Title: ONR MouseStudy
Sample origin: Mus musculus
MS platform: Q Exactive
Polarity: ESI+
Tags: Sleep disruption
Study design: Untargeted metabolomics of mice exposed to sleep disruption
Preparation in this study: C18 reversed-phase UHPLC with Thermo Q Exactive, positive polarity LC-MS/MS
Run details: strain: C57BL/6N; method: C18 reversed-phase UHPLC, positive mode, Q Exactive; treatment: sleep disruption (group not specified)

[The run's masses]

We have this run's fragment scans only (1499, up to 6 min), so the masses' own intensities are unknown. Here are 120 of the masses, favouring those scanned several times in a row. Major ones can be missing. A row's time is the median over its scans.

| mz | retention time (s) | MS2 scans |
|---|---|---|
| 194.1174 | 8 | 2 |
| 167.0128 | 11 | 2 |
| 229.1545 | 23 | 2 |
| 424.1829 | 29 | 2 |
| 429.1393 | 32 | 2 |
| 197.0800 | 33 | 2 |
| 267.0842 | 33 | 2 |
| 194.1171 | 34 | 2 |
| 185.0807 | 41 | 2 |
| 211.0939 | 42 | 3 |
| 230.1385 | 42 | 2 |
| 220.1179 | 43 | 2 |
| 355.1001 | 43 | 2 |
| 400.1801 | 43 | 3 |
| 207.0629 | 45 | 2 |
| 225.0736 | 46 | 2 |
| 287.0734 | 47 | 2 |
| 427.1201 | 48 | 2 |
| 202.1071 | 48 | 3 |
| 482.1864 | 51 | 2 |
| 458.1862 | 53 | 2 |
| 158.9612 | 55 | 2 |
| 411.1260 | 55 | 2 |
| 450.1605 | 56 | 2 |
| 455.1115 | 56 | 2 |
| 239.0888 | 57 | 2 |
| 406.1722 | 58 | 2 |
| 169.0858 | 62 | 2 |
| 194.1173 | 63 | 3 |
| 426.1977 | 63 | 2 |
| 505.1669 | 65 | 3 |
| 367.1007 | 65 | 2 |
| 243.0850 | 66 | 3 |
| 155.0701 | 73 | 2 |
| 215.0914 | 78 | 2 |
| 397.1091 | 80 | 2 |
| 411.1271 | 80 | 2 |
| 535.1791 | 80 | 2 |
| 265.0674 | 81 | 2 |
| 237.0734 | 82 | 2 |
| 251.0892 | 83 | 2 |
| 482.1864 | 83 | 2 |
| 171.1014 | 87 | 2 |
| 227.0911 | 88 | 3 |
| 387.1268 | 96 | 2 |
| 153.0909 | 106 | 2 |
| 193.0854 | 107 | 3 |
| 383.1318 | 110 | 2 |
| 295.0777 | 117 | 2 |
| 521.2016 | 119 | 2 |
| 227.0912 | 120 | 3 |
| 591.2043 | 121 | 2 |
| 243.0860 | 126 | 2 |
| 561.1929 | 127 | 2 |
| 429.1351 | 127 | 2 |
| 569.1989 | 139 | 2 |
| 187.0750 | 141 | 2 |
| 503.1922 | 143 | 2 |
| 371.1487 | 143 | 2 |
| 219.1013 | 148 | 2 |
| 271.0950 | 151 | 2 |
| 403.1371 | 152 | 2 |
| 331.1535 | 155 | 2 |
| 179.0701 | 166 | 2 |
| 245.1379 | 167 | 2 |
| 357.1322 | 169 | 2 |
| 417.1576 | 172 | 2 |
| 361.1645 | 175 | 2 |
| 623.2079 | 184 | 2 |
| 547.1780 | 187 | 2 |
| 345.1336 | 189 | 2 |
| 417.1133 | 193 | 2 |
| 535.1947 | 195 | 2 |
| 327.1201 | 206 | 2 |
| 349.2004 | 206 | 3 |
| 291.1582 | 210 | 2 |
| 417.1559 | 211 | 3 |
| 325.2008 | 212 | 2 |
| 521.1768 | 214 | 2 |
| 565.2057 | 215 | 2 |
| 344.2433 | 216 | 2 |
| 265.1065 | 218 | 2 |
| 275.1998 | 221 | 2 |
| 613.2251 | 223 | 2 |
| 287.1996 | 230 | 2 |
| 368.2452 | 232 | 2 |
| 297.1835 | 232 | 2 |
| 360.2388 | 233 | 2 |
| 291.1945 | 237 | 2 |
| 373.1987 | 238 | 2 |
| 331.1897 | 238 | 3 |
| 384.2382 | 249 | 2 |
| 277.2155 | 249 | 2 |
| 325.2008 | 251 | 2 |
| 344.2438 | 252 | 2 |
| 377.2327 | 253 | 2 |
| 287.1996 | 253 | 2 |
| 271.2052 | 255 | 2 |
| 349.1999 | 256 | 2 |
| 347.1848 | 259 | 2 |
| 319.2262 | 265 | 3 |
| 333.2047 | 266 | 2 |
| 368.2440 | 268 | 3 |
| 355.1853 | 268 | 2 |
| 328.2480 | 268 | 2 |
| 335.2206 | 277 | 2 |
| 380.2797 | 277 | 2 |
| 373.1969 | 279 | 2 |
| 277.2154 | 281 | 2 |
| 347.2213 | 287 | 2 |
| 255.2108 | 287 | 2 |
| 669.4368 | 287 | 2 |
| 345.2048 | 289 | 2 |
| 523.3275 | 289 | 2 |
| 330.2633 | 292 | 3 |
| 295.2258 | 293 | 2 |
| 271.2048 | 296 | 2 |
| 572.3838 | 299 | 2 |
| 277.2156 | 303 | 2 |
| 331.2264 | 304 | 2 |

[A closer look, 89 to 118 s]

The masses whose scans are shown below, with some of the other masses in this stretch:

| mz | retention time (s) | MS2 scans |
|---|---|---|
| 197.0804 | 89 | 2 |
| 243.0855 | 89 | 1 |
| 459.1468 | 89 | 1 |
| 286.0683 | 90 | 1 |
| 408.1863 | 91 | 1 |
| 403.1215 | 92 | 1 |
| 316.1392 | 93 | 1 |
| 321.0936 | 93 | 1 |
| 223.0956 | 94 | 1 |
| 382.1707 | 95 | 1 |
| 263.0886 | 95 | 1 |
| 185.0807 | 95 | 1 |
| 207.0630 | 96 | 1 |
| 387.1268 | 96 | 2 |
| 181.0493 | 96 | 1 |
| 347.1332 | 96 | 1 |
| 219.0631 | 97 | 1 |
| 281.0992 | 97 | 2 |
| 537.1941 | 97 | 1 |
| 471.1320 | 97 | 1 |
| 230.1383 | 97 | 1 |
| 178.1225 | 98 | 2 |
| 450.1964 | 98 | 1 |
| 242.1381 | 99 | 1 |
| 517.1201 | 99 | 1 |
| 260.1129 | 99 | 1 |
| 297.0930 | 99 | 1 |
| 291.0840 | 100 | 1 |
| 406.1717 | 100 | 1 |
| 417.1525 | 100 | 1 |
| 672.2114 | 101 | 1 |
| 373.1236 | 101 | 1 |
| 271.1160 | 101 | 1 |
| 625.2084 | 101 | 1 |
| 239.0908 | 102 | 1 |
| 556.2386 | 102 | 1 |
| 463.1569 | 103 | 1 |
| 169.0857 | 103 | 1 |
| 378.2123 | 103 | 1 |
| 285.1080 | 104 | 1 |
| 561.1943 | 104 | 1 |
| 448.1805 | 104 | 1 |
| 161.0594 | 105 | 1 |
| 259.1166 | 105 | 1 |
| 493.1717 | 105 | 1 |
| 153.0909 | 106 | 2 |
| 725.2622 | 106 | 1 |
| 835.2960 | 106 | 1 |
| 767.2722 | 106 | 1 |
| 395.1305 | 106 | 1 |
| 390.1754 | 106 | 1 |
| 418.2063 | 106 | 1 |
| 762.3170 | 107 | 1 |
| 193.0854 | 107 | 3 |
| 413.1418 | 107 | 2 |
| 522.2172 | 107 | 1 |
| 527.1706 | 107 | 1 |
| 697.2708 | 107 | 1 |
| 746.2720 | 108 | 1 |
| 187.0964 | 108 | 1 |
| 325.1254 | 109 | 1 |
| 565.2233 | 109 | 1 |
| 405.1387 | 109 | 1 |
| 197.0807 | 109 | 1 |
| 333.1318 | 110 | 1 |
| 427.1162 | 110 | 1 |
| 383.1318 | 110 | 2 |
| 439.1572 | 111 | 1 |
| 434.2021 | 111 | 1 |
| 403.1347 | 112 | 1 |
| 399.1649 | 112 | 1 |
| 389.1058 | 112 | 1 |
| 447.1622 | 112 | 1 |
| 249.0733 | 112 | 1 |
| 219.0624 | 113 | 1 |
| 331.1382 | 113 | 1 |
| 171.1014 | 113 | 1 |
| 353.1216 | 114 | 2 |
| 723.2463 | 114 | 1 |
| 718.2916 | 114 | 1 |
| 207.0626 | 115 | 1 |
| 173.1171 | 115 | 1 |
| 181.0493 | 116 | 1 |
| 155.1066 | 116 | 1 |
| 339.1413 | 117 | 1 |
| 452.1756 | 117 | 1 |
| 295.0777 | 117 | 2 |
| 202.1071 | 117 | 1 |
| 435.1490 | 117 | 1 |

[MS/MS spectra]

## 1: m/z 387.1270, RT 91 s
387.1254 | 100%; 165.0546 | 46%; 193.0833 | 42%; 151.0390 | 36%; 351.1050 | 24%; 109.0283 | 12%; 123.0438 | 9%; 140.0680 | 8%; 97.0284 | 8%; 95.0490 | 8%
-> Ranked ion formulas (unconfirmed): C16H20N4NaO6+, score 0.08. Low-mass fragments fit 97.0284 C5H5O2+, 95.0490 C6H7O+.

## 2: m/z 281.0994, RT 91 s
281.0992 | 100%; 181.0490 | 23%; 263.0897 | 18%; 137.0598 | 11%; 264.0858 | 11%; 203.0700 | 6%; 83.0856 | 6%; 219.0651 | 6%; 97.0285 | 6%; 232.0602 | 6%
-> Best ion formula, uncertain: C12H18NaO6+. (p = 0.80).
Annotated peaks: 83.0856 C6H11+ (loss of C6H7NaO6); 97.0285 C5H5O2+ (loss of C7H13NaO4); 181.0490 C9H9O4+; 203.0700 C12H11O3+; 263.0897 C12H16NaO5+ (loss of H2O); 281.0992 C12H18NaO6+ (precursor)

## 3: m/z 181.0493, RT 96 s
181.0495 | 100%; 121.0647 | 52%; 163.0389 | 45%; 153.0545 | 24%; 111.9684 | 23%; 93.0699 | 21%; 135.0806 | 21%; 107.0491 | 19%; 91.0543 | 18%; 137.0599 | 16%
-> Composition C9H9O4+; not identified further. (p = 1.00).
Annotated peaks: 91.0543 C7H7+ (loss of C2H2O4); 93.0699 C7H9+ (loss of C2O4); 107.0491 C7H7O+ (loss of C2H2O3); 153.0545 C8H9O3+ (loss of CO); 163.0389 C9H7O3+ (loss of H2O); 181.0495 C9H9O4+ (precursor)

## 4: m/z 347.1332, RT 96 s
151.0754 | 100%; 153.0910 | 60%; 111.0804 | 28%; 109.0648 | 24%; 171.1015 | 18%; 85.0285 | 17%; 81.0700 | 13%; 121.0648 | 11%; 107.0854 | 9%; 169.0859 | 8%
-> Best ion formula, uncertain: C15H23O9+. (p = 0.80).
Annotated peaks: 81.0700 C6H9+; 85.0285 C4H5O2+; 107.0854 C8H11+; 109.0648 C7H9O+; 111.0804 C7H11O+; 151.0754 C9H11O2+ (loss of C6H12O7); 153.0910 C9H13O2+ (loss of C6H10O7); 169.0859 C9H13O3+ (loss of C6H10O6); 171.1015 C9H15O3+ (loss of C6H8O6)

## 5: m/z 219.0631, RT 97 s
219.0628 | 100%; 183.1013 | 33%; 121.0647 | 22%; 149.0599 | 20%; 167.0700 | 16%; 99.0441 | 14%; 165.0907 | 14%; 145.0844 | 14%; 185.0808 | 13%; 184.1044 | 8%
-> Composition C10H12NaO4+; not identified further. This ion alone may not settle the call. (p = 0.92).
Annotated peaks: 99.0441 C5H7O2+ (loss of C5H5NaO2); 149.0599 C9H9O2+ (loss of CH3NaO2); 167.0700 C9H11O3+ (loss of CHNaO); 219.0628 C10H12NaO4+ (precursor)

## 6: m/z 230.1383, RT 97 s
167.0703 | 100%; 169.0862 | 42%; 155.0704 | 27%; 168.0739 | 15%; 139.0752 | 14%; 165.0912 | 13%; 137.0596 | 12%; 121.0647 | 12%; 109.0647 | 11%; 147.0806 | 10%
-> Ion C11H20NO4+, likely [M+NH4]+ of C11H16O4; structure open. (p = 0.98).
Annotated peaks: 109.0647 C7H9O+ (loss of C4H11NO3); 139.0752 C8H11O2+ (loss of C3H9NO2); 147.0806 C10H11O+; 155.0704 C8H11O3+ (loss of C3H9NO); 165.0912 C10H13O2+; 167.0703 C9H11O3+; 169.0862 C9H13O3+ (loss of C2H7NO)

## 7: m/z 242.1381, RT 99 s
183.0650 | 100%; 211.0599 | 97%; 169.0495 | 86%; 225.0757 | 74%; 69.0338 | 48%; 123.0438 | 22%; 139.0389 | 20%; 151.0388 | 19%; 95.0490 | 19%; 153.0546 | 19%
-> Ion C12H20NO4+, likely [M+NH4]+ of C12H16O4; structure open. (p = 0.76).
Annotated peaks: 69.0338 C4H5O+ (loss of C8H15NO3); 95.0490 C6H7O+ (loss of C6H13NO3); 123.0438 C7H7O2+ (loss of C5H13NO2); 139.0389 C7H7O3+ (loss of C5H13NO); 153.0546 C8H9O3+ (loss of C4H11NO); 169.0495 C8H9O4+ (loss of C4H11N); 183.0650 C9H11O4+ (loss of C3H9N)

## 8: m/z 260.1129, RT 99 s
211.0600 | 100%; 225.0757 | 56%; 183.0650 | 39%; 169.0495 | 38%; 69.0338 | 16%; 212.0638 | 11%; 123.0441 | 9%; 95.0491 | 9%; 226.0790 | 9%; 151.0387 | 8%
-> Ion C11H18NO6+, likely [M+NH4]+ of C11H14O6; structure open. (p = 1.00).
Annotated peaks: 69.0338 C4H5O+ (loss of C7H13NO5); 95.0491 C6H7O+ (loss of C5H11NO5); 123.0441 C7H7O2+ (loss of C4H11NO4); 151.0387 C8H7O3+; 169.0495 C8H9O4+ (loss of C3H9NO2); 183.0650 C9H11O4+ (loss of C2H7NO2); 211.0600 C10H11O5+; 225.0757 C11H13O5+ (loss of H2O + NH3)
Possible structures for C11H14O6 [M+NH4]+ (probability): Elenolic acid, COC(=O)C1=COC(C)C(C=O)C1CC(=O)O: 0.13; none of these: 0.87

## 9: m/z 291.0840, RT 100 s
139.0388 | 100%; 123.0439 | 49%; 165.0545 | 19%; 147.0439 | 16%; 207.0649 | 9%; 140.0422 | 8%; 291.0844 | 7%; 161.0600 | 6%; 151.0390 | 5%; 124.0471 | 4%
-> Likely epicatechin, Oc1cc(O)c2c(c1)OC(c1ccc(O)c(O)c1)C(O)C2 (C15H14O6, [M+H]+). (p = 0.84). Likely class: Flavonoids.
Annotated peaks: 123.0439 C7H7O2+ (loss of C8H8O4); 139.0388 C7H7O3+ (loss of C8H8O3); 147.0439 C9H7O2+ (loss of C6H8O4); 151.0390 C8H7O3+ (loss of C7H8O3); 161.0600 C10H9O2+ (loss of C5H6O4); 165.0545 C9H9O3+ (loss of C6H6O3); 207.0649 C11H11O4+ (loss of C4H4O2); 291.0844 C15H15O6+ (precursor)
Possible structures for C15H14O6 [M+H]+ (probability): epicatechin, Oc1cc(O)c2c(c1)OC(c1ccc(O)c(O)c1)C(O)C2: 0.84; none of these: 0.16

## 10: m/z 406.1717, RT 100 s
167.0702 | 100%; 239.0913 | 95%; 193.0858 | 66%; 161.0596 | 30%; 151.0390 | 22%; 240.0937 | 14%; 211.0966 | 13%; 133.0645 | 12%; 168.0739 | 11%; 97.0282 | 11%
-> No annotation.

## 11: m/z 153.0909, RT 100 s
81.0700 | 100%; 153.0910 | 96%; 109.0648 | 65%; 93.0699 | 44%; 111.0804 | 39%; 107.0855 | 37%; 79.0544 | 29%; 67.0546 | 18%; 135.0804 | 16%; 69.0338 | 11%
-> Composition C9H13O2+; not identified further. (p = 1.00).
Annotated peaks: 67.0546 C5H7+ (loss of C4H6O2); 69.0338 C4H5O+ (loss of C5H8O); 79.0544 C6H7+ (loss of C3H6O2); 81.0700 C6H9+ (loss of C3H4O2); 93.0699 C7H9+ (loss of C2H4O2); 107.0855 C8H11+ (loss of CH2O2); 109.0648 C7H9O+ (loss of C2H4O); 111.0804 C7H11O+ (loss of C2H2O); 135.0804 C9H11O+ (loss of H2O); 153.0910 C9H13O2+ (precursor)

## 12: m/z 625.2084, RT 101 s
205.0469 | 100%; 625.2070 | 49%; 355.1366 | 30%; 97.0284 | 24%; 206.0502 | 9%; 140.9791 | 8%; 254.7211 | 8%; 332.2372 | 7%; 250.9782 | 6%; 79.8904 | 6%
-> Best ion formula, uncertain: C27H38NaO15+. This ion alone may not settle the call. (p = 0.62).
Annotated peaks: 97.0284 C5H5O2+; 140.9791 C3H2NaO5+; 205.0469 C9H10NaO4+; 355.1366 C15H24NaO8+; 625.2070 C27H38NaO15+ (precursor)

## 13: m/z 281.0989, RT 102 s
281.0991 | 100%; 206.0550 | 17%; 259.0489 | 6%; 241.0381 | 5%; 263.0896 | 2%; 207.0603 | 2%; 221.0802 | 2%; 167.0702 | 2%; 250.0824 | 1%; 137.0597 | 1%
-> Ion C12H18NaO6+, likely [M+Na]+ of C12H18O6; structure open. (p = 0.96).
Annotated peaks: 167.0702 C9H11O3+ (loss of C3H7NaO3); 206.0550 C9H11NaO4+•; 221.0802 C12H13O4+; 263.0896 C12H16NaO5+ (loss of H2O); 281.0991 C12H18NaO6+ (precursor)

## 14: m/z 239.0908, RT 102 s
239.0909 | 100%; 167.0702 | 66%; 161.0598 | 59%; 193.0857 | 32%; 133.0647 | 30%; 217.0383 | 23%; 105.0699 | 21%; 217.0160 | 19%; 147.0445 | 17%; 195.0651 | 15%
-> Composition C12H15O5+; not identified further. (p = 0.99).
Annotated peaks: 105.0699 C8H9+ (loss of C4H6O5); 133.0647 C9H9O+ (loss of C3H6O4); 147.0445 C9H7O2+ (loss of C3H8O3); 161.0598 C10H9O2+ (loss of C2H6O3); 167.0702 C9H11O3+ (loss of C3H4O2); 193.0857 C11H13O3+ (loss of CH2O2); 195.0651 C10H11O4+ (loss of C2H4O); 239.0909 C12H15O5+ (precursor)

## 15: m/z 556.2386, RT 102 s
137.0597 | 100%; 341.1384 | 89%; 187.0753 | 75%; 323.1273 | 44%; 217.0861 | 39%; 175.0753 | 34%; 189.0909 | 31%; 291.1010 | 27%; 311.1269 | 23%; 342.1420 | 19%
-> [M+NH4]+ of C26H34O12: COc1cc(C(O)C2COC(c3ccc(OC4OC(CO)C(O)C(O)C4O)c(OC)c3)C2CO)ccc1O, or an isomer much like it. (p = 0.92).
Annotated peaks: 175.0753 C11H11O2+; 187.0753 C12H11O2+; 189.0909 C12H13O2+; 217.0861 C13H13O3+; 291.1010 C19H15O3+
Possible structures for C26H34O12 [M+NH4]+ (probability): olivil 4-O-glucopyranoside, COc1cc(CC2(O)COC(c3ccc(OC4OC(CO)C(O)C(O)C4O)c(OC)c3)C2CO)ccc1O: 0.08; COc1cc(C(O)C2COC(c3ccc(OC4OC(CO)C(O)C(O)C4O)c(OC)c3)C2CO)ccc1O: 0.08; Olivil 4'-O-glucoside, COc1cc(C2OCC(O)(Cc3ccc(OC4OC(CO)C(O)C(O)C4O)c(OC)c3)C2CO)ccc1O: 0.06; COc1cc2c(cc1O)CC(O)(CO)C(CO)C2c1ccc(OC2OC(CO)C(O)C(O)C2O)c(OC)c1: 0.05; Tanegoside (Not validated), COc1cc(C2OCC(C(OC3OC(CO)C(O)C(O)C3O)c3ccc(O)c(OC)c3)C2CO)ccc1O: 0.04; none of these: 0.69

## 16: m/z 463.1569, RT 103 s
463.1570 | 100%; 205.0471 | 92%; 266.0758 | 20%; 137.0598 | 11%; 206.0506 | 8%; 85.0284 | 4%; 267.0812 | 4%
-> Tentatively COc1cc(C(O)C(CO)Oc2c(OC)cc(C(O)C(O)CO)cc2OC)ccc1O (C21H28O10, [M+Na]+). (p = 0.58).
Annotated peaks: 85.0284 C4H5O2+; 205.0471 C9H10NaO4+; 266.0758 C11H15NaO6+•; 463.1570 C21H28NaO10+ (precursor)
Possible structures for C21H28O10 [M+Na]+ (probability): COc1cc(C(O)C(CO)Oc2c(OC)cc(C(O)C(O)CO)cc2OC)ccc1O: 0.58; none of these: 0.42

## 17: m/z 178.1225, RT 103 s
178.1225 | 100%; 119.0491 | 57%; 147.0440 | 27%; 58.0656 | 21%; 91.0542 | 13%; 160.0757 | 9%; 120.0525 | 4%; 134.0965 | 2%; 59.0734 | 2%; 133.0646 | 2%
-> Ion C11H16NO+, likely [M]+ of C11H16NO; structure open. (p = 0.71).
Annotated peaks: 58.0656 C3H8N+ (loss of C8H8O); 91.0542 C7H7+ (loss of C4H9NO); 119.0491 C8H7O+ (loss of C3H9N); 178.1225 C11H16NO+ (precursor)
Possible structures for C11H16NO [M]+ (probability): (2-formylphenyl)methyl-trimethylazanium, C[N+](C)(C)Cc1ccccc1C=O: 0.31; trimethyl(phenacyl)azanium, C[N+](C)(C)CC(=O)c1ccccc1: 0.18; (3-formylphenyl)methyl-trimethylazanium, C[N+](C)(C)Cc1cccc(C=O)c1: 0.11; none of these: 0.40

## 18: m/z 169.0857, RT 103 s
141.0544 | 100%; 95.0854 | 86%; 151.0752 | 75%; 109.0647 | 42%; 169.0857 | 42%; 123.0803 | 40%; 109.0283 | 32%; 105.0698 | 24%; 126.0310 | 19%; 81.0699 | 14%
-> Composition C9H13O3+; not identified further. (p = 1.00).
Annotated peaks: 81.0699 C6H9+ (loss of C3H4O3); 95.0854 C7H11+ (loss of C2H2O3); 105.0698 C8H9+ (loss of CH2O2 + H2O); 109.0283 C6H5O2+ (loss of C3H8O); 109.0647 C7H9O+ (loss of C2H4O2); 123.0803 C8H11O+ (loss of CH2O2); 126.0310 C6H6O3+•; 141.0544 C7H9O3+ (loss of C2H4); 151.0752 C9H11O2+ (loss of H2O); 169.0857 C9H13O3+ (precursor)

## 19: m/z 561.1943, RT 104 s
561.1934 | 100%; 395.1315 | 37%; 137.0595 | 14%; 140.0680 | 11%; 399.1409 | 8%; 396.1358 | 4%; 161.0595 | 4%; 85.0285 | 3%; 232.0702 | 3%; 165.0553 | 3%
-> Elutes with scan 15, and the two masses fit one molecule, C26H34O12, as [M+NH4]+ there and [M+Na]+ here. So this ion is probably C26H34NaO12+.
Annotated peaks: 85.0285 C4H5O2+; 161.0595 C10H9O2+; 165.0553 C9H9O3+; 399.1409 C20H24NaO7+ (loss of C6H10O5); 561.1934 C26H34NaO12+ (precursor)

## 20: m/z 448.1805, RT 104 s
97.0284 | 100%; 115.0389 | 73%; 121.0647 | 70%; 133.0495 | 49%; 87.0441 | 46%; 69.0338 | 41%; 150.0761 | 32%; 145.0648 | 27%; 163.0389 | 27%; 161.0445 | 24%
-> Composition C19H30NO11+; not identified further. (p = 1.00).
Annotated peaks: 69.0338 C4H5O+; 87.0441 C4H7O2+; 97.0284 C5H5O2+; 115.0389 C5H7O3+; 133.0495 C5H9O4+; 145.0648 C10H9O+; 150.0761 C5H12NO4+; 161.0445 C6H9O5+; 163.0389 C9H7O3+

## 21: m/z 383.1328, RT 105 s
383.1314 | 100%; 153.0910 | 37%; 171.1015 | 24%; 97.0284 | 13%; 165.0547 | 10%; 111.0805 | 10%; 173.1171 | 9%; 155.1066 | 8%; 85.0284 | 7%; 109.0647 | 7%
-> Best ion formula, uncertain: C18H23O9+. (p = 0.57).
Annotated peaks: 85.0284 C4H5O2+; 97.0284 C5H5O2+; 109.0647 C7H9O+; 111.0805 C7H11O+; 153.0910 C9H13O2+; 155.1066 C9H15O2+; 165.0547 C9H9O3+; 171.1015 C9H15O3+; 173.1171 C9H17O3+; 383.1314 C18H23O9+ (precursor)

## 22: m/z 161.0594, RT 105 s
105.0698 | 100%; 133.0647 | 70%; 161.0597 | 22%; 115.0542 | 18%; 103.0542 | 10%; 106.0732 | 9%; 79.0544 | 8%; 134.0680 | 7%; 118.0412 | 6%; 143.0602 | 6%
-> Composition C10H9O2+; not identified further. (p = 1.00).
Annotated peaks: 79.0544 C6H7+ (loss of C4H2O2); 103.0542 C8H7+ (loss of C2H2O2); 105.0698 C8H9+ (loss of C2O2); 115.0542 C9H7+ (loss of CH2O2); 133.0647 C9H9O+ (loss of CO); 161.0597 C10H9O2+ (precursor)

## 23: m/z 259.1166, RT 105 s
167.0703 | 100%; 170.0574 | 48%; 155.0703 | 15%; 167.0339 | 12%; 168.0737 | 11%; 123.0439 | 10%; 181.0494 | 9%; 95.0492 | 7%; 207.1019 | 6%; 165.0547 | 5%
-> Ion C12H19O6+, likely [M+H]+ of C12H18O6; structure open. (p = 0.92).
Annotated peaks: 95.0492 C6H7O+ (loss of C6H12O5); 123.0439 C7H7O2+ (loss of C5H12O4); 155.0703 C8H11O3+ (loss of C4H8O3); 165.0547 C9H9O3+; 167.0703 C9H11O3+ (loss of C3H8O3); 170.0574 C8H10O4+•; 181.0494 C9H9O4+

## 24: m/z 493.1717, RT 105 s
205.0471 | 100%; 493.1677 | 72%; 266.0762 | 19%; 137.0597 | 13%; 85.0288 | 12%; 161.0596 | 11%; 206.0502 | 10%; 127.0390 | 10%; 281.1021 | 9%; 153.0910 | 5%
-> Low-mass fragments fit 127.0390 C6H7O3+, 85.0288 C4H5O2+.

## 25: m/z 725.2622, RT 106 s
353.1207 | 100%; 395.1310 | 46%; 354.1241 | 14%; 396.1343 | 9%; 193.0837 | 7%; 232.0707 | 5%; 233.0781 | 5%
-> Ranked ion formulas (unconfirmed): C32H46NaO17+, score 0.32.

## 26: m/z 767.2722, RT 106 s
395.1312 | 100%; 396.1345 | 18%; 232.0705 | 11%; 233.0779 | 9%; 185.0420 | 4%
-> Composition C34H48NaO18+; not identified further. (p = 0.98). Likely class: Organooxygen compounds.
Annotated peaks: 185.0420 C6H10NaO5+; 232.0705 C11H13NaO4+•; 233.0779 C11H14NaO4+; 395.1312 C17H24NaO9+

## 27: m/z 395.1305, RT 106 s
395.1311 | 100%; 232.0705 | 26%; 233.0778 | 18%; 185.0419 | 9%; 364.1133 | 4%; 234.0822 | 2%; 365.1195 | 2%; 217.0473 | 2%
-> Syringin, C17H24O9, [M+Na]+, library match (level 2). SMILES c1(C=CCO)cc(OC)c(OC2OC(CO)C(O)C(O)C2O)c(OC)c1 Isomers are not excluded. Compound class: Organic oxygen compounds > Organooxygen compounds.
Annotated peaks: 185.0419 C6H10NaO5+; 217.0473 C10H10NaO4+ (loss of C7H14O5); 232.0705 C11H13NaO4+•; 233.0778 C11H14NaO4+ (loss of C6H10O5); 364.1133 C16H21NaO8+•; 365.1195 C16H22NaO8+ (loss of CH2O); 395.1311 C17H24NaO9+ (precursor)

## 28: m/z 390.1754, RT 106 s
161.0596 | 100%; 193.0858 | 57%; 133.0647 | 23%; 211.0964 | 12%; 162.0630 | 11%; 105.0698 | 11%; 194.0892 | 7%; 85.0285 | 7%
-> Elutes with scan 27, and together they fit one molecule, C17H24O9, as [M+Na]+ there and [M+NH4]+ here. Syringin, C17H24O9, [M+NH4]+, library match (level 2). SMILES COc1cc(C=CCO)cc(OC)c1OC1OC(CO)C(O)C(O)C1O Stereochemistry is not determined.
Annotated peaks: 85.0285 C4H5O2+; 105.0698 C8H9+; 133.0647 C9H9O+; 161.0596 C10H9O2+; 193.0858 C11H13O3+ (loss of C6H15NO6); 211.0964 C11H15O4+ (loss of C6H13NO5)

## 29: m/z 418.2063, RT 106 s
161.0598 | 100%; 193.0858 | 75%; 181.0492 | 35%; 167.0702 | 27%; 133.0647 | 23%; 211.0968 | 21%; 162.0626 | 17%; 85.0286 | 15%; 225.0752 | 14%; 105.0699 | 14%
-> Ion C19H32NO9+, likely [M+NH4]+ of C19H28O9; structure open. (p = 0.95). Likely class: Organooxygen compounds.
Annotated peaks: 85.0286 C4H5O2+; 105.0699 C8H9+; 133.0647 C9H9O+; 161.0598 C10H9O2+; 167.0702 C9H11O3+; 181.0492 C9H9O4+; 193.0858 C11H13O3+; 211.0968 C11H15O4+; 225.0752 C11H13O5+ (loss of C8H19NO4)

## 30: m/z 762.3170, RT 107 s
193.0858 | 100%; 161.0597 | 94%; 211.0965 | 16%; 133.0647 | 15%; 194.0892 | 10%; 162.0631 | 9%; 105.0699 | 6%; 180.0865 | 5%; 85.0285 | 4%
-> Ion C34H52NO18+, likely [M+NH4]+ of C34H48O18; structure open. (p = 0.99).
Annotated peaks: 105.0699 C8H9+; 133.0647 C9H9O+; 161.0597 C10H9O2+; 180.0865 C6H14NO5+; 193.0858 C11H13O3+; 211.0965 C11H15O4+

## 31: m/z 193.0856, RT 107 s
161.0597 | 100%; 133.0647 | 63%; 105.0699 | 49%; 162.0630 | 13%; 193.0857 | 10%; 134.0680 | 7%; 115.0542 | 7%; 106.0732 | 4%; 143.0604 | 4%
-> Composition C11H13O3+; not identified further. (p = 1.00). Likely class: Phenols.
Annotated peaks: 105.0699 C8H9+ (loss of C3H4O3); 115.0542 C9H7+ (loss of C2H6O3); 133.0647 C9H9O+ (loss of C2H4O2); 161.0597 C10H9O2+ (loss of CH4O); 193.0857 C11H13O3+ (precursor)

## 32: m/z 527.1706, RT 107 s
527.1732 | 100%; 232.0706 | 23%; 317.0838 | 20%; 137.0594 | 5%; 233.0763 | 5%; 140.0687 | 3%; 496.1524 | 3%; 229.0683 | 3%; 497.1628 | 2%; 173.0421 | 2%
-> Level 3: related to the [M+Na]+ ion of 3-[4-(beta-D-Glucopyranosyloxy)-3,5-dimethoxyphenyl]-2-propen-1-yl beta-D-glucopyranoside, COc1cc(C=CCOC2OC(CO)C(O)C(O)C2O)cc(OC)c1OC1OC(CO)C(O)C(O)C1O, with -CH2O (-30.0106 Da). That gives C22H32O13 ([M+Na]+). The link is tentative.
Annotated peaks: 173.0421 C5H10NaO5+; 229.0683 C8H14NaO6+; 232.0706 C11H13NaO4+•; 317.0838 C11H18NaO9+; 496.1524 C21H29NaO12+•; 497.1628 C21H30NaO12+ (loss of CH2O); 527.1732 C22H32NaO13+ (precursor)

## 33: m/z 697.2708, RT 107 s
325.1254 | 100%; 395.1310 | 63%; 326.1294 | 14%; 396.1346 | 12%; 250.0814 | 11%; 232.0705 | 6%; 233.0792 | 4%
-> Best ion formula, uncertain: C33H38N8NaO8+. (p = 0.61)

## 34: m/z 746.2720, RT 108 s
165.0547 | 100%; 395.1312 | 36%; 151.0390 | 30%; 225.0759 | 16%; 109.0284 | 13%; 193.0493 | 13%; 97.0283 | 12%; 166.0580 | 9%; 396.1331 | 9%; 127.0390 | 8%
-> Ion C29H48NO21+, likely [M+NH4]+ of C29H44O21; structure open. (p = 0.92). Likely class: Prenol lipids.
Annotated peaks: 97.0283 C5H5O2+; 109.0284 C6H5O2+; 127.0390 C6H7O3+; 151.0390 C8H7O3+; 165.0547 C9H9O3+; 193.0493 C10H9O4+; 225.0759 C11H13O5+

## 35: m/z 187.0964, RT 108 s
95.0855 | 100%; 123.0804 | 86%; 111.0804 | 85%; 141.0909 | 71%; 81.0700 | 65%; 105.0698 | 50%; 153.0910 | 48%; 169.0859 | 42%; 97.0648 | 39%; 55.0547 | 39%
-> Ion C9H15O4+, likely [M+H]+ of C9H14O4; structure open. (p = 0.85).
Annotated peaks: 55.0547 C4H7+ (loss of C5H8O4); 81.0700 C6H9+ (loss of C3H6O4); 95.0855 C7H11+ (loss of C2H4O4); 97.0648 C6H9O+ (loss of C3H6O3); 105.0698 C8H9+; 111.0804 C7H11O+ (loss of C2H4O3); 123.0804 C8H11O+ (loss of CH2O2 + H2O); 141.0909 C8H13O2+ (loss of CH2O2); 169.0859 C9H13O3+ (loss of H2O)

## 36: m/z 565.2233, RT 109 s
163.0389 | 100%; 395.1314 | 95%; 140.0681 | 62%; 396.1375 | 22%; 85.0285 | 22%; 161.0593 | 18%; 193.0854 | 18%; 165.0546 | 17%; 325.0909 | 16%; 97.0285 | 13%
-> Best ion formula, uncertain: C23H37N2O14+. This ion alone may not settle the call. (p = 0.51).
Annotated peaks: 85.0285 C4H5O2+; 97.0285 C5H5O2+; 161.0593 C10H9O2+; 163.0389 C9H7O3+; 165.0546 C9H9O3+; 193.0854 C11H13O3+; 325.0909 C15H17O8+; 395.1314 C14H23N2O11+ (loss of C9H14O3)

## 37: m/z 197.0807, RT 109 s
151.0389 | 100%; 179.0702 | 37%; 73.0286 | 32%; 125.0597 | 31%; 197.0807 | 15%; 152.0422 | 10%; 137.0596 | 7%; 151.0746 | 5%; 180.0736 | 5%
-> [M+H]+ of C10H12O4; a weak lead is beta-Hydroxypropiovanillone, COc1cc(C(=O)CCO)ccc1O or something close to it. (p = 0.52). Likely class: Organooxygen compounds.
Annotated peaks: 73.0286 C3H5O2+ (loss of C7H8O2); 125.0597 C7H9O2+ (loss of C3H4O2); 151.0389 C8H7O3+ (loss of C2H6O); 151.0746 C9H11O2+ (loss of CH2O2); 179.0702 C10H11O3+ (loss of H2O); 197.0807 C10H13O4+ (precursor)
Possible structures for C10H12O4 [M+H]+ (probability): beta-Hydroxypropiovanillone, COc1cc(C(=O)CCO)ccc1O: 0.34; 3-hydroxy-1-(3-hydroxy-4-methoxyphenyl)propan-1-one, COc1ccc(C(=O)CCO)cc1O: 0.03; none of these: 0.63

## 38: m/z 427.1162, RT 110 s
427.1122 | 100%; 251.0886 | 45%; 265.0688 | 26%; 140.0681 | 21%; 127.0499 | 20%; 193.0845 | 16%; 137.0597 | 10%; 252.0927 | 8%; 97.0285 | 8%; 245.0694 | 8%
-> Low-mass fragments fit 127.0499 C5H7N2O2+, 97.0285 C5H5O2+.

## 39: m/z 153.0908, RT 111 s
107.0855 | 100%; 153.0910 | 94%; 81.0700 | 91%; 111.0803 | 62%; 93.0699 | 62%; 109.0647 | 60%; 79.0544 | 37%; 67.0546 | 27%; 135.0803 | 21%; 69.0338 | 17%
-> Composition C9H13O2+; not identified further. (p = 1.00).
Annotated peaks: 67.0546 C5H7+ (loss of C4H6O2); 69.0338 C4H5O+ (loss of C5H8O); 79.0544 C6H7+ (loss of C3H6O2); 81.0700 C6H9+ (loss of C3H4O2); 93.0699 C7H9+ (loss of C2H4O2); 107.0855 C8H11+ (loss of CH2O2); 109.0647 C7H9O+ (loss of C2H4O); 111.0803 C7H11O+ (loss of C2H2O); 135.0803 C9H11O+ (loss of H2O); 153.0910 C9H13O2+ (precursor)

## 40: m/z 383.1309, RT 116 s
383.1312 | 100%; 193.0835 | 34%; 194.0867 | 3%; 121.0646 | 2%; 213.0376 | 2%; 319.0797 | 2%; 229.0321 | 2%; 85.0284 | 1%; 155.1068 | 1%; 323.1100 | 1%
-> Best ion formula, uncertain: C16H24NaO9+. (p = 0.89).
Annotated peaks: 193.0835 C9H14NaO3+ (loss of C7H10O6); 213.0376 C7H10NaO6+ (loss of C9H14O3); 229.0321 C7H10NaO7+ (loss of C9H14O2); 383.1312 C16H24NaO9+ (precursor)

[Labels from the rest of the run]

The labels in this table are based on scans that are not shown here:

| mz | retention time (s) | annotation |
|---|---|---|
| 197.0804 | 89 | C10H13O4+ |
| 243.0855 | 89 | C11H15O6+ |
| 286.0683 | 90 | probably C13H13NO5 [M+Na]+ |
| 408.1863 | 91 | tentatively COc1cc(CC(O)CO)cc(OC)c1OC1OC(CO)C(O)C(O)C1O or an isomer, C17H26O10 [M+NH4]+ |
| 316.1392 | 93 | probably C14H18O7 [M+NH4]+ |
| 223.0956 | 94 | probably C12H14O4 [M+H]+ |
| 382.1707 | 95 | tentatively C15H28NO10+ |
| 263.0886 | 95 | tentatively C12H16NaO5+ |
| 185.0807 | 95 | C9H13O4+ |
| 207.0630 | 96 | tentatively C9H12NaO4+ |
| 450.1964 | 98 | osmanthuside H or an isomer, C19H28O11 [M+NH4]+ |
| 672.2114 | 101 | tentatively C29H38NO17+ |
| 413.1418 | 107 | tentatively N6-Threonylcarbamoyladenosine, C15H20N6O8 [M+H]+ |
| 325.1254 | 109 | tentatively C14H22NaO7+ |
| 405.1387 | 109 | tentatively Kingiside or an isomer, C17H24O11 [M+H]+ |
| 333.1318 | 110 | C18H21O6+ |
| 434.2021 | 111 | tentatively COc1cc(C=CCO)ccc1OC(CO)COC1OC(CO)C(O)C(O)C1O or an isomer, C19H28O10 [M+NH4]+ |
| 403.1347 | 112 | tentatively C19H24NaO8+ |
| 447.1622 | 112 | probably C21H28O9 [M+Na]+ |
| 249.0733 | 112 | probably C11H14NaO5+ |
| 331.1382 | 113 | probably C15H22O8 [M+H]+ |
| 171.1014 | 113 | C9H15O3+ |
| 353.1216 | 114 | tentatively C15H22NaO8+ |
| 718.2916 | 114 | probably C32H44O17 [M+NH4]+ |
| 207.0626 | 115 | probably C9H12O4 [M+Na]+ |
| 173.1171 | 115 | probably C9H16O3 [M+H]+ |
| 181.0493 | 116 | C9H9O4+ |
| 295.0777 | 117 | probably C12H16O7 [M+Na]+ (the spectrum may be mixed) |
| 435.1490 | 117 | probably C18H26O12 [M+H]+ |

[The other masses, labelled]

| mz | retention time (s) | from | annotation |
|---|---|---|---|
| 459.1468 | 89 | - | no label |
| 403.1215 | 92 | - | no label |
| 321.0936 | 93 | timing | probably [M+Na]+ of the molecule that gives 316.1392 (C14H18O7) |
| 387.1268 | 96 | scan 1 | no label |
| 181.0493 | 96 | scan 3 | C9H9O4+ |
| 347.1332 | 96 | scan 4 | tentatively C15H23O9+ |
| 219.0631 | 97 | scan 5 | probably C10H12NaO4+ |
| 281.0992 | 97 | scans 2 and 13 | probably C12H18O6 [M+Na]+ |
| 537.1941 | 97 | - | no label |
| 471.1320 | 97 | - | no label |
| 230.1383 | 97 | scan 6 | probably C11H16O4 [M+NH4]+ |
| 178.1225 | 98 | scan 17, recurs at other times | probably C11H16NO [M]+ (perhaps background, or a peak's tail) |
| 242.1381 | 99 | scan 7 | probably C12H16O4 [M+NH4]+ |
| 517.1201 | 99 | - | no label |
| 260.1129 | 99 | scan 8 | probably C11H14O6 [M+NH4]+ |
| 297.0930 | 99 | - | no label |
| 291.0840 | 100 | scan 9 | likely epicatechin, C15H14O6 [M+H]+ |
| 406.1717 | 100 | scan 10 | no label |
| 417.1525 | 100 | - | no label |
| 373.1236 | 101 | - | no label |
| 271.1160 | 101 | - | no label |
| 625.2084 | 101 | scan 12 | tentatively C27H38NaO15+ |
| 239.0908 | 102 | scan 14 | C12H15O5+ |
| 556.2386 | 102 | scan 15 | COc1cc(C(O)C2COC(c3ccc(OC4OC(CO)C(O)C(O)C4O)c(OC)c3)C2CO)ccc1O or an isomer, C26H34O12 [M+NH4]+ |
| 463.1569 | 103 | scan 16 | tentatively COc1cc(C(O)C(CO)Oc2c(OC)cc(C(O)C(O)CO)cc2OC)ccc1O, C21H28O10 [M+Na]+ |
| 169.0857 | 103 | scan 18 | C9H13O3+ |
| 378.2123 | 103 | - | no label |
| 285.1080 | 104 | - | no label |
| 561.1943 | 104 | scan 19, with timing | probably [M+Na]+ of the molecule that gives 556.2386 (C26H34O12) |
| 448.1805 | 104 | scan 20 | C19H30NO11+ |
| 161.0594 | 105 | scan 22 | C10H9O2+ |
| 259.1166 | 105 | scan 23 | probably C12H18O6 [M+H]+ |
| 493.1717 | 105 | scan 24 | no label |
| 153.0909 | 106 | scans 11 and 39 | C9H13O2+ |
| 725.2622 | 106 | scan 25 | no label |
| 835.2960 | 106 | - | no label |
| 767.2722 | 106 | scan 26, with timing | probably [2M+Na]+ of the molecule that gives 390.1754 (putatively Syringin or an isomer) |
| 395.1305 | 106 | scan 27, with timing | probably [M+Na]+ of the molecule that gives 390.1754 (putatively Syringin or an isomer) |
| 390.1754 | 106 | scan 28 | putatively Syringin or an isomer, C17H24O9 [M+NH4]+ |
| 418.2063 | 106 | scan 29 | probably C19H28O9 [M+NH4]+ |
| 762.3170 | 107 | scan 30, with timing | probably [2M+NH4]+ of the molecule that gives 390.1754 (putatively Syringin or an isomer) |
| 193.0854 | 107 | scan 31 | C11H13O3+ |
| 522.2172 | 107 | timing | probably [M+NH4]+ of the molecule that gives 527.1706 (C22H32O13) |
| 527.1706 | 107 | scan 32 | probably C22H32O13 [M+Na]+ |
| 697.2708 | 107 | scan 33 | tentatively C33H38N8NaO8+ |
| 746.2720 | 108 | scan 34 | probably C29H44O21 [M+NH4]+ |
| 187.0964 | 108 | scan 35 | probably C9H14O4 [M+H]+ |
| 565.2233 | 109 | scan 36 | tentatively C23H37N2O14+ |
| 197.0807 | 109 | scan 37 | tentatively beta-Hydroxypropiovanillone or an isomer, C10H12O4 [M+H]+ |
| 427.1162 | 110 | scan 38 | no label |
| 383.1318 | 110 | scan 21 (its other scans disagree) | tentatively C18H23O9+ |
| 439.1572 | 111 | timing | probably [M+Na]+ of the molecule that gives 434.2021 (tentatively COc1cc(C=CCO)ccc1OC(CO)COC1OC(CO)C(O)C(O)C1O or an isomer) |
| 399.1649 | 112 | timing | probably [M+H-H2O]+ of the molecule that gives 434.2021 (tentatively COc1cc(C=CCO)ccc1OC(CO)COC1OC(CO)C(O)C(O)C1O or an isomer) |
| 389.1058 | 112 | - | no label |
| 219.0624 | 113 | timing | probably [M+Na]+ of the molecule that gives 197.0807 (tentatively beta-Hydroxypropiovanillone or an isomer) |
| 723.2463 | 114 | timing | probably [M+Na]+ of the molecule that gives 718.2916 (C32H44O17) |
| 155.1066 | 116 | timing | probably [M+H-H2O]+ of the molecule that gives 173.1171 (C9H16O3) |
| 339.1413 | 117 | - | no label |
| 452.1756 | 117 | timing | probably [M+NH4]+ of the molecule that gives 435.1490 (C18H26O12) |
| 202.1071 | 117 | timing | probably [M+NH4]+ of the molecule that gives 207.0626 (C9H12O4) |

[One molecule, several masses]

- At 93 s, 2 masses probably come from one molecule, C14H18O7: 316.1392 [M+NH4]+ and 321.0936 [M+Na]+.
- At 102 s, 2 masses probably come from one molecule, COc1cc(C(O)C2COC(c3ccc(OC4OC(CO)C(O)C(O)C4O)c(OC)c3)C2CO)ccc1O or an isomer (C26H34O12): 556.2386 [M+NH4]+ and 561.1943 [M+Na]+.
- At 106 s, 4 masses probably come from one molecule, putatively Syringin or an isomer (C17H24O9): 390.1754 [M+NH4]+, 395.1305 [M+Na]+, 767.2722 [2M+Na]+ and 762.3170 [2M+NH4]+.
- At 107 s, 2 masses probably come from one molecule, C22H32O13: 527.1706 [M+Na]+ and 522.2172 [M+NH4]+.
- At 109 s, 2 masses probably come from one molecule, tentatively beta-Hydroxypropiovanillone or an isomer (C10H12O4): 197.0807 [M+H]+ and 219.0624 [M+Na]+.
- At 111 s, 3 masses probably come from one molecule, tentatively COc1cc(C=CCO)ccc1OC(CO)COC1OC(CO)C(O)C(O)C1O or an isomer (C19H28O10): 434.2021 [M+NH4]+, 439.1572 [M+Na]+ and 399.1649 [M+H-H2O]+.
- At 114 s, 2 masses probably come from one molecule, C32H44O17: 718.2916 [M+NH4]+ and 723.2463 [M+Na]+.
- At 115 s, 2 masses probably come from one molecule, C9H12O4: 207.0626 [M+Na]+ and 202.1071 [M+NH4]+.
- At 115 s, 2 masses probably come from one molecule, C9H16O3: 173.1171 [M+H]+ and 155.1066 [M+H-H2O]+.
- At 117 s, 2 masses probably come from one molecule, C18H26O12: 435.1490 [M+H]+ and 452.1756 [M+NH4]+.